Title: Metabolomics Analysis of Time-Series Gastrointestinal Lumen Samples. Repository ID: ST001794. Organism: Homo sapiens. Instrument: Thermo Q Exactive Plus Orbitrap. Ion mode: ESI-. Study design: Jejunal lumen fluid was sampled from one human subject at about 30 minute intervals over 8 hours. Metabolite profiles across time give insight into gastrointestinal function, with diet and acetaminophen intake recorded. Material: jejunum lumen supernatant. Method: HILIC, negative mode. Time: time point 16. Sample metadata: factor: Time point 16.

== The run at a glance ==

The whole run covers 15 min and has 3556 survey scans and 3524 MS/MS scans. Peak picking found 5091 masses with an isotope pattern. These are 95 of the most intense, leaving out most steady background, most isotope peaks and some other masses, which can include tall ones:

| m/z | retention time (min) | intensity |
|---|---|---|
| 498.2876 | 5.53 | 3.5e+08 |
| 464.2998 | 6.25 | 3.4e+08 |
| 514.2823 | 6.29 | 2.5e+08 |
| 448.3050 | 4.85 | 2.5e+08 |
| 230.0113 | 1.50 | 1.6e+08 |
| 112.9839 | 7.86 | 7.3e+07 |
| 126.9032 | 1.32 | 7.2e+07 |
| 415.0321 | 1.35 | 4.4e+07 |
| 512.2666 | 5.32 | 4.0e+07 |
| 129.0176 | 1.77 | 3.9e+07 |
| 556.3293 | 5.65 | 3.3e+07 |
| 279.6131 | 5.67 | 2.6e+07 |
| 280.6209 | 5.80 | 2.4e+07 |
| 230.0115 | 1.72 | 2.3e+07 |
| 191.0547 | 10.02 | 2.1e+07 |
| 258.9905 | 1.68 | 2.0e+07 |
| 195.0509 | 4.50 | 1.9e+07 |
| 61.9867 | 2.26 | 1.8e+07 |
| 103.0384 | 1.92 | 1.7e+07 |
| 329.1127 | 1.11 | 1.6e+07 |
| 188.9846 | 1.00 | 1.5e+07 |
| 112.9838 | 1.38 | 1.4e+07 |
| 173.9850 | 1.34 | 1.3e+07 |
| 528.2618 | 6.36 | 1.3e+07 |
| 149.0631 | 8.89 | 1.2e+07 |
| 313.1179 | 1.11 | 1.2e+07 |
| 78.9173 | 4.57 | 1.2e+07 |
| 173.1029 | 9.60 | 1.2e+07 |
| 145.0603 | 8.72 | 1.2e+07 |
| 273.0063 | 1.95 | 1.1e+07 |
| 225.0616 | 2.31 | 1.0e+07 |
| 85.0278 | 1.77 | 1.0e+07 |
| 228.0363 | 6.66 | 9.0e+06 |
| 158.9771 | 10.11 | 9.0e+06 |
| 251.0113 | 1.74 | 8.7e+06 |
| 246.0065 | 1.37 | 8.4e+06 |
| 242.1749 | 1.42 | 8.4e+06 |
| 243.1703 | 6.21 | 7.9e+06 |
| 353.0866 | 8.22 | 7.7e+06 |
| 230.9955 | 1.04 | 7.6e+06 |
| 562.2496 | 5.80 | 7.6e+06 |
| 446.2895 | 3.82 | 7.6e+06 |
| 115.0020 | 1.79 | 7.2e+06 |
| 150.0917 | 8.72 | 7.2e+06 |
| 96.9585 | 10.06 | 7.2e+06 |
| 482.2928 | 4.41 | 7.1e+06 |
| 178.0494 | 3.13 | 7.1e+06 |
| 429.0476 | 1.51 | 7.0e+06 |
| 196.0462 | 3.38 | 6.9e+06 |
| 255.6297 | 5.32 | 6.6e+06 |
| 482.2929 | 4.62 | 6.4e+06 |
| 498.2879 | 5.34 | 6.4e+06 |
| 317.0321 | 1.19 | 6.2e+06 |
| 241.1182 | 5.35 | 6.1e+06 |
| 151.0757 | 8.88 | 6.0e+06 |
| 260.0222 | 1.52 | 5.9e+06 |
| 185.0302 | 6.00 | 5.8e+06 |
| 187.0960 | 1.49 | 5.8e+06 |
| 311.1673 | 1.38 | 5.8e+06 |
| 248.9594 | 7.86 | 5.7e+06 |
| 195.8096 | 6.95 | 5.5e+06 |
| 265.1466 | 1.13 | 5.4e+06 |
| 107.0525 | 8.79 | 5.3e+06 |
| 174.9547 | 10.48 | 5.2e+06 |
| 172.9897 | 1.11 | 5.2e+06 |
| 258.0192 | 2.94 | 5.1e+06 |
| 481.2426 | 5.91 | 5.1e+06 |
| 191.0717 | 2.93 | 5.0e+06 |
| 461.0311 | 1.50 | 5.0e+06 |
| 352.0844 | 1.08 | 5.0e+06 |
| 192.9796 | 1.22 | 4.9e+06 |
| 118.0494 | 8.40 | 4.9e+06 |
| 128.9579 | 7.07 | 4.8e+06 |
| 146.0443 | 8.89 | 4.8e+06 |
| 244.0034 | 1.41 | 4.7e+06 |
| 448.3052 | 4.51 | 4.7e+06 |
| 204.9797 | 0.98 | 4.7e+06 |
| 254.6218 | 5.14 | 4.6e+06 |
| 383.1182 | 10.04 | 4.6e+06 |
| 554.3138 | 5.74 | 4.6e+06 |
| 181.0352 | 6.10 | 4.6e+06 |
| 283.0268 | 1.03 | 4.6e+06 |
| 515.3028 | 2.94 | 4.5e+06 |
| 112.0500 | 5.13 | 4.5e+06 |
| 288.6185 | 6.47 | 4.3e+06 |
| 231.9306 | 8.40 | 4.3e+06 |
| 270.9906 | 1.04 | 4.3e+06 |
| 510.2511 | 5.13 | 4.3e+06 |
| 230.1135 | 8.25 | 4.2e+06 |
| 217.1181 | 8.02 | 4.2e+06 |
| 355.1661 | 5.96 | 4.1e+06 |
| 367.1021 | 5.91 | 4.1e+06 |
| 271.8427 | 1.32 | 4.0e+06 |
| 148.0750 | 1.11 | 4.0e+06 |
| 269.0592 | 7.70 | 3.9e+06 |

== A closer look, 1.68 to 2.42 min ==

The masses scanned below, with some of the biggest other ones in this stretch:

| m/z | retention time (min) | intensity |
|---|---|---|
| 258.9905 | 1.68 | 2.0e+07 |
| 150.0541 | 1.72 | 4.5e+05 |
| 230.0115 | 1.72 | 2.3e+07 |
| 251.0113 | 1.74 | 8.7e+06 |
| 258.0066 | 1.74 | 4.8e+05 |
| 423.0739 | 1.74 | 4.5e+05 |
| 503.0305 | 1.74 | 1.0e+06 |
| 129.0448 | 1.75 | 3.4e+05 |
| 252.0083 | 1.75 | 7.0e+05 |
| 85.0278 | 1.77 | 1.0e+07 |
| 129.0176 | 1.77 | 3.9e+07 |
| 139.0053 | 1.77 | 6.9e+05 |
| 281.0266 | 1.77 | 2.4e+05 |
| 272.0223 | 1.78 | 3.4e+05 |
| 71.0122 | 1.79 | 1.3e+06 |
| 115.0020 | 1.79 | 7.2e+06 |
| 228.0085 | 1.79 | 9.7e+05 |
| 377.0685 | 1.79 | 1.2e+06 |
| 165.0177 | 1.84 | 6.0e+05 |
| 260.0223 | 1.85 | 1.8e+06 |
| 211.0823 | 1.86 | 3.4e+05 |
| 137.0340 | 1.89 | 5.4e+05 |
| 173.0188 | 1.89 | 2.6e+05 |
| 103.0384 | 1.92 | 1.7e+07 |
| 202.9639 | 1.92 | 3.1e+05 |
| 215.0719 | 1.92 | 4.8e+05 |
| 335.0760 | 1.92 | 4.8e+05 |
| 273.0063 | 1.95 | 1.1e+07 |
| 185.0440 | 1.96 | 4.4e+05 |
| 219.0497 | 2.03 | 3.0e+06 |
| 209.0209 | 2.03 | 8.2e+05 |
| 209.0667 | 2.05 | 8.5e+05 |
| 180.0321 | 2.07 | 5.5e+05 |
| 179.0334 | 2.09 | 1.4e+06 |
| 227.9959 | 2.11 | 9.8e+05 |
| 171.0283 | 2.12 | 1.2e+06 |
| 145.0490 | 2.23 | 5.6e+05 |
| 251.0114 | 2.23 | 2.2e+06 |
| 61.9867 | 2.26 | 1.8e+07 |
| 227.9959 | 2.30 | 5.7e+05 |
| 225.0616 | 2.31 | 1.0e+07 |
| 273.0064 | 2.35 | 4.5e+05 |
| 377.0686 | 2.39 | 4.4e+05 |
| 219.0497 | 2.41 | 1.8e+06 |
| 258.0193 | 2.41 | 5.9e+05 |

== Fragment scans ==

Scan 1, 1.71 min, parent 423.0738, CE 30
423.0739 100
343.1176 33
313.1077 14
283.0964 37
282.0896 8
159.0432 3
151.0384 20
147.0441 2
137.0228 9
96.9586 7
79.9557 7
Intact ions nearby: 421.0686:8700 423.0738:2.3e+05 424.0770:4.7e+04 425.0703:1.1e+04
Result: Ion formula C19H19O9S-; adduct and structure open. Estimated probability 0.99.

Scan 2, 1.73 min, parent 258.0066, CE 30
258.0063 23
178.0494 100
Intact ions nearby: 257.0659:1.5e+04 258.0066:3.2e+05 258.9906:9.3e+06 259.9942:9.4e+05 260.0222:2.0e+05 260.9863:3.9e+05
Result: [M-H]- of C9H9NO6S; best candidate, uncertain: 3-(3,4-dihydroxyphenyl)prop-2-enoylsulfamic acid, O=C(C=Cc1ccc(O)c(O)c1)NS(=O)(=O)O. Estimated probability 0.58.
Possible structures for C9H9NO6S [M-H]- (probability):
0.58 3-(3,4-dihydroxyphenyl)prop-2-enoylsulfamic acid, O=C(C=Cc1ccc(O)c(O)c1)NS(=O)(=O)O
0.42 something else

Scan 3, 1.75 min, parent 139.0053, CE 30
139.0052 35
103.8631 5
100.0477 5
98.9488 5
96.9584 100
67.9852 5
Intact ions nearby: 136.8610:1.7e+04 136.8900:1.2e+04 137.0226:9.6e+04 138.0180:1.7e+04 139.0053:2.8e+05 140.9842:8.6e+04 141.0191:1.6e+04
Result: Likely inorganic or metal-containing ion. Estimated probability 0.65.

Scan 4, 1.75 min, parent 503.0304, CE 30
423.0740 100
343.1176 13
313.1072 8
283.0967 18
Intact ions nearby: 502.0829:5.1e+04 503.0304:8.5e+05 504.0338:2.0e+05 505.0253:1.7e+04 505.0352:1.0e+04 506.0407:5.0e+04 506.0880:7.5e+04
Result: C19H19O12S2-; most likely C19H20O12S2 as [M-H]-. No structure assigned. Estimated probability 0.98.
Possible structures for C19H20O12S2 [M-H]- (probability):
0.07 COc1cc(C2OCC3C(c4ccc(OS(=O)(=O)O)c(O)c4)OCC23)ccc1OS(=O)(=O)O (in silico)
0.06 COc1cc(C2OCC3C(c4ccc(O)c(OS(=O)(=O)O)c4)OCC23)ccc1OS(=O)(=O)O (in silico)
0.03 COc1cc(C2OCC3C(c4ccc(OS(=O)(=O)O)c(OS(=O)(=O)O)c4)OCC23)ccc1O (in silico)
0.84 something else

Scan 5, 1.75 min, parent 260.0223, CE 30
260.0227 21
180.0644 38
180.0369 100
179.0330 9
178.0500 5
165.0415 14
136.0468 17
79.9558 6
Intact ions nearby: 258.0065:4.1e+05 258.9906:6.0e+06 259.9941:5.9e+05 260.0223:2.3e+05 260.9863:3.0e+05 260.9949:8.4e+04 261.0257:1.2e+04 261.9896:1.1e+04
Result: C9H10NO6S-; most likely C9H11NO6S as [M-H]-. No structure assigned. Some main peaks are unassigned, so the spectrum may be mixed. The spectrum may be mixed.

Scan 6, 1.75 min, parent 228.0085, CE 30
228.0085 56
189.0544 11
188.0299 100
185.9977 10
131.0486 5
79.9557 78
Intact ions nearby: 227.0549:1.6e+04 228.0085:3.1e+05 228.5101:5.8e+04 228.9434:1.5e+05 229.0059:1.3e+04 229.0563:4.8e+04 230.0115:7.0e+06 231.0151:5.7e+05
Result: Likely multiply charged ion. Another ion of the same compound would help confirm this. Estimated probability 0.90.

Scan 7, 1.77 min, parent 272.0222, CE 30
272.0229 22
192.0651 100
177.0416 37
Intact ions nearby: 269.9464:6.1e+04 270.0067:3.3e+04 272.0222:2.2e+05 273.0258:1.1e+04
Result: Tentative composition C10H10NO6S-. Estimated probability 0.73.

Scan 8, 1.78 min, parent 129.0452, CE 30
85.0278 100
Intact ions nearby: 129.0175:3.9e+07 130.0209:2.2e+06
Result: Tentative composition C8H5N2-. Some main peaks are unassigned, so the spectrum may be mixed. The spectrum may be mixed.

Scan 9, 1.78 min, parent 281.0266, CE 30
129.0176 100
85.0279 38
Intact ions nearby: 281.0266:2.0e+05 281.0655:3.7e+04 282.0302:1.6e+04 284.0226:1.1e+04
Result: Tentative composition C10H10NaO8-. Another ion of the same compound would help confirm this. Estimated probability 0.72.

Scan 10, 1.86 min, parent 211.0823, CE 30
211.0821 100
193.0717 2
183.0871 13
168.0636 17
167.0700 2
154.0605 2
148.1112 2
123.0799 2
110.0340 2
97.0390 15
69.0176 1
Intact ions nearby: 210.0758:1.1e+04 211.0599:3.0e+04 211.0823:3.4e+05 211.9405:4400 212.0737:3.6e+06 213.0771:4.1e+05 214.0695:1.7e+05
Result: C8H11N4O3-; most likely C8H12N4O3 as [M-H]-. No structure assigned. Estimated probability 1.00.
Possible structures for C8H12N4O3 [M-H]- (probability):
0.30 CN(C=O)c1c(N)n(C)c(=O)n(C)c1=O
0.04 8-hydroxy-1,3,7-trimethyl-8,9-dihydropurine-2,6-dione, CN1c2c(n(C)c(=O)n(C)c2=O)NC1O
0.66 something else

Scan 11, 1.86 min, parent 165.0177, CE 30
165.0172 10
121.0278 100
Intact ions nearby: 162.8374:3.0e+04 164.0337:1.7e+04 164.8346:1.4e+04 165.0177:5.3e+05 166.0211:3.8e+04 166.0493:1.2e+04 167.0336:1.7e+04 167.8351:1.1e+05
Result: C8H5O4-; most likely C8H6O4 as [M-H]-. No structure assigned. A better scan would help confirm this. Estimated probability 0.90.
Possible structures for C8H6O4 [M-H]- (probability):
0.13 Piperonylic Acid, O=C(O)c1ccc2c(c1)OCO2
0.07 Terephthalic acid, O=C(O)c1ccc(C(=O)O)cc1
0.80 something else

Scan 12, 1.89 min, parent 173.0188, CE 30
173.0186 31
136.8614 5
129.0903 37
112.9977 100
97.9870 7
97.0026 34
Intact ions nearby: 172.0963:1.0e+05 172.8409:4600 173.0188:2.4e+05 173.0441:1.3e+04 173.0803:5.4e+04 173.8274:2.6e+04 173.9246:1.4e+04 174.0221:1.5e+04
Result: Assigned ions: 112.9977 C3HN2O3-, 97.9870 C3NO3-, 97.0026 C3HN2O2-. Tentative composition C5H5N2O5-. Estimated probability 0.69.

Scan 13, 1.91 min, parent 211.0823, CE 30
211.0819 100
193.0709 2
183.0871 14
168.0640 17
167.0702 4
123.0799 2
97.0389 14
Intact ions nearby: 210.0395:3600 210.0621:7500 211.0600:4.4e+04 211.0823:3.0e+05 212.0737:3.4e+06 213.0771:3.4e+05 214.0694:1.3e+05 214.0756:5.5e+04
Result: C8H11N4O3-; most likely C8H12N4O3 as [M-H]-. No structure assigned. Estimated probability 0.99.
Possible structures for C8H12N4O3 [M-H]- (probability):
0.30 CN(C=O)c1c(N)n(C)c(=O)n(C)c1=O
0.04 8-hydroxy-1,3,7-trimethyl-8,9-dihydropurine-2,6-dione, CN1c2c(n(C)c(=O)n(C)c2=O)NC1O
0.66 something else

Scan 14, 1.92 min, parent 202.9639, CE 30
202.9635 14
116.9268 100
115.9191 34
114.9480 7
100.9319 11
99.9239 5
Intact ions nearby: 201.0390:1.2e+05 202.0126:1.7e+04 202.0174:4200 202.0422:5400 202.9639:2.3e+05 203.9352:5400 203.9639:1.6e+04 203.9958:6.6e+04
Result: Likely inorganic or metal-containing ion. Estimated probability 0.80.

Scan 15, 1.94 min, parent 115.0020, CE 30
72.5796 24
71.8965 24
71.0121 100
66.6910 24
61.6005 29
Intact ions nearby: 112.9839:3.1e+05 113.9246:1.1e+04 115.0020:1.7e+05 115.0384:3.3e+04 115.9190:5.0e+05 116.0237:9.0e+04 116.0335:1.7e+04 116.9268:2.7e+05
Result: Ion formula C4H3O4-; adduct and structure open. Some main peaks are unassigned, so the spectrum may be mixed.

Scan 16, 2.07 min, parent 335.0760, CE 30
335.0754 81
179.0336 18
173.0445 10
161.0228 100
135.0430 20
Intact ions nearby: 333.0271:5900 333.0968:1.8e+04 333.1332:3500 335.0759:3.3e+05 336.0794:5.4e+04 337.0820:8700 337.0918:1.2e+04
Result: C16H15O8-; most likely C16H16O8 as [M-H]-. No structure assigned. Estimated probability 0.87.
Possible structures for C16H16O8 [M-H]- (probability):
0.10 3-Caffeoylquinic acid lactone, O=C(C=Cc1ccc(O)c(O)c1)OC1CC2(O)CC(OC2=O)C1O
0.09 4-Caffeoyl-1,5-quinide, O=C(C=Cc1ccc(O)c(O)c1)OC1C(O)CC2(O)CC1OC2=O
0.04 4-o-caffeoylshikimic acid, O=C(C=Cc1ccc(O)c(O)c1)OC1C(O)C=C(C(=O)O)CC1O
0.04 Dactylifric acid, O=C(C=Cc1ccc(O)c(O)c1)OC1C=C(C(=O)O)CC(O)C1O
0.03 O=C(C=Cc1ccc(O)c(O)c1)OC1CC2(O)CC(O)C1OC2=O
0.70 something else

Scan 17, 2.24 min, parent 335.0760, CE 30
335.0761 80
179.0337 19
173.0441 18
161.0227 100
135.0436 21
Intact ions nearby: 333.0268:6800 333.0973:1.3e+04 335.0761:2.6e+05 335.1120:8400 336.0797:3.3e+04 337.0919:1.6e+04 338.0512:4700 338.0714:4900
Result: Fragments: 161.0227 C9H5O3-, 135.0436 C8H7O2-. C16H15O8-; most likely C16H16O8 as [M-H]-. No structure assigned. Estimated probability 0.87.
Possible structures for C16H16O8 [M-H]- (probability):
0.10 3-Caffeoylquinic acid lactone, O=C(C=Cc1ccc(O)c(O)c1)OC1CC2(O)CC(OC2=O)C1O
0.09 4-Caffeoyl-1,5-quinide, O=C(C=Cc1ccc(O)c(O)c1)OC1C(O)CC2(O)CC1OC2=O
0.04 4-o-caffeoylshikimic acid, O=C(C=Cc1ccc(O)c(O)c1)OC1C(O)C=C(C(=O)O)CC1O
0.04 Dactylifric acid, O=C(C=Cc1ccc(O)c(O)c1)OC1C=C(C(=O)O)CC(O)C1O
0.03 O=C(C=Cc1ccc(O)c(O)c1)OC1CC2(O)CC(O)C1OC2=O
0.70 something else

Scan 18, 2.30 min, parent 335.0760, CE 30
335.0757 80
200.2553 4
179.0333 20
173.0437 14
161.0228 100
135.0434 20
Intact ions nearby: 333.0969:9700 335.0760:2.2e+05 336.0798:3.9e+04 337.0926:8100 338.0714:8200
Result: C16H15O8-; most likely C16H16O8 as [M-H]-. No structure assigned. Estimated probability 0.87. Class: Cinnamic acids and derivatives.
Possible structures for C16H16O8 [M-H]- (probability):
0.10 3-Caffeoylquinic acid lactone, O=C(C=Cc1ccc(O)c(O)c1)OC1CC2(O)CC(OC2=O)C1O
0.09 4-Caffeoyl-1,5-quinide, O=C(C=Cc1ccc(O)c(O)c1)OC1C(O)CC2(O)CC1OC2=O
0.04 4-o-caffeoylshikimic acid, O=C(C=Cc1ccc(O)c(O)c1)OC1C(O)C=C(C(=O)O)CC1O
0.04 Dactylifric acid, O=C(C=Cc1ccc(O)c(O)c1)OC1C=C(C(=O)O)CC(O)C1O
0.03 O=C(C=Cc1ccc(O)c(O)c1)OC1CC2(O)CC(O)C1OC2=O
0.70 something else

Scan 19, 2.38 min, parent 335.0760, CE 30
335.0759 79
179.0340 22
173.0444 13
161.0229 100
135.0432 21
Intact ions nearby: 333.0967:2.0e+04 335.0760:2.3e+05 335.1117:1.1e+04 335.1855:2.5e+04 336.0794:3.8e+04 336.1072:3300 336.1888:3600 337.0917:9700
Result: Fragments: 179.0340 C9H7O4-, 173.0444 C7H9O5-, 161.0229 C9H5O3-, 135.0432 C8H7O2-. C16H15O8-; most likely C16H16O8 as [M-H]-. No structure assigned. Estimated probability 0.87.
Possible structures for C16H16O8 [M-H]- (probability):
0.10 3-Caffeoylquinic acid lactone, O=C(C=Cc1ccc(O)c(O)c1)OC1CC2(O)CC(OC2=O)C1O
0.09 4-Caffeoyl-1,5-quinide, O=C(C=Cc1ccc(O)c(O)c1)OC1C(O)CC2(O)CC1OC2=O
0.04 4-o-caffeoylshikimic acid, O=C(C=Cc1ccc(O)c(O)c1)OC1C(O)C=C(C(=O)O)CC1O
0.04 Dactylifric acid, O=C(C=Cc1ccc(O)c(O)c1)OC1C=C(C(=O)O)CC(O)C1O
0.03 O=C(C=Cc1ccc(O)c(O)c1)OC1CC2(O)CC(O)C1OC2=O
0.70 something else

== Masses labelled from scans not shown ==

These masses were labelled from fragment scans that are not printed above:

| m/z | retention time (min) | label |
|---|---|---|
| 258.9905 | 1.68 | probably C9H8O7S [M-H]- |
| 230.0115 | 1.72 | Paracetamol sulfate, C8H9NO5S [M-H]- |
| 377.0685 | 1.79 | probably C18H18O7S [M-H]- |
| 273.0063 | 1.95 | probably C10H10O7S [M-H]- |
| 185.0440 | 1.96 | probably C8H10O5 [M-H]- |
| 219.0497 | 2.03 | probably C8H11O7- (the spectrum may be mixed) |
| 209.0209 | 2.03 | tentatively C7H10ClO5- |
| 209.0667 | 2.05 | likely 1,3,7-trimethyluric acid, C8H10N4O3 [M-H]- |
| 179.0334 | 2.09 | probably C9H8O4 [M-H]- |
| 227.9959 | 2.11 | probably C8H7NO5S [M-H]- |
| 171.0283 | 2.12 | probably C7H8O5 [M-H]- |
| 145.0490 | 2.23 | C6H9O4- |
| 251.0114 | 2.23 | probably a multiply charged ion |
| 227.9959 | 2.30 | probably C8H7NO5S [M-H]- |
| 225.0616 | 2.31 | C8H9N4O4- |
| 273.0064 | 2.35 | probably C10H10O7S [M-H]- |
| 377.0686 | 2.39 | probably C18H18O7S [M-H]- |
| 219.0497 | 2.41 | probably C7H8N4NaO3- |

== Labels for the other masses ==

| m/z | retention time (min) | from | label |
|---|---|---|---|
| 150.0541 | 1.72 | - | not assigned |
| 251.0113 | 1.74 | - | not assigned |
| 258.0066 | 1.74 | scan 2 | tentatively 3-(3,4-dihydroxyphenyl)prop-2-enoylsulfamic acid, C9H9NO6S [M-H]- |
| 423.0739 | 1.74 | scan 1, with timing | C19H19O9S-, probably an in-source fragment of the molecule that gives 503.0305 (C19H20O12S2) |
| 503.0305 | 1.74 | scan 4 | probably C19H20O12S2 [M-H]- |
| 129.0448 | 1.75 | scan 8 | tentatively C8H5N2- (the spectrum may be mixed) |
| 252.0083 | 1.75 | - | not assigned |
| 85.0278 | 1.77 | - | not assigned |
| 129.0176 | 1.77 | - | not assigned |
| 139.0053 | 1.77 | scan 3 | probably an inorganic or metal-containing ion |
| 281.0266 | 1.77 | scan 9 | tentatively C10H10NaO8- |
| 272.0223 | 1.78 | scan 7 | tentatively C10H10NO6S- |
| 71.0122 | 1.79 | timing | probably an in-source fragment of the molecule that gives 115.0020 (C4H3O4-) |
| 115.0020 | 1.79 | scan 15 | probably C4H3O4- (the spectrum may be mixed) |
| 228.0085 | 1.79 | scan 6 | probably a multiply charged ion |
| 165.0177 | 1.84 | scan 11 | probably C8H6O4 [M-H]- |
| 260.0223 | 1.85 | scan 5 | probably C9H11NO6S [M-H]- (the spectrum may be mixed) |
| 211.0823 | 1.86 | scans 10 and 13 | probably C8H12N4O3 [M-H]- |
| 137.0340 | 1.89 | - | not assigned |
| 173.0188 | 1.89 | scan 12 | tentatively C5H5N2O5- |
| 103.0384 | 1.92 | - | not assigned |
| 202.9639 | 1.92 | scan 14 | probably an inorganic or metal-containing ion |
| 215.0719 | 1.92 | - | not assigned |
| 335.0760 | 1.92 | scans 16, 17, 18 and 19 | probably C16H16O8 [M-H]- |
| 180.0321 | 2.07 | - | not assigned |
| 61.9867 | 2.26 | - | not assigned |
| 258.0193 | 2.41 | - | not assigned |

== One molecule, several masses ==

- At 1.74 min, 2 masses probably come from one molecule, C19H20O12S2: 503.0305 [M-H]- and 423.0739 fragment.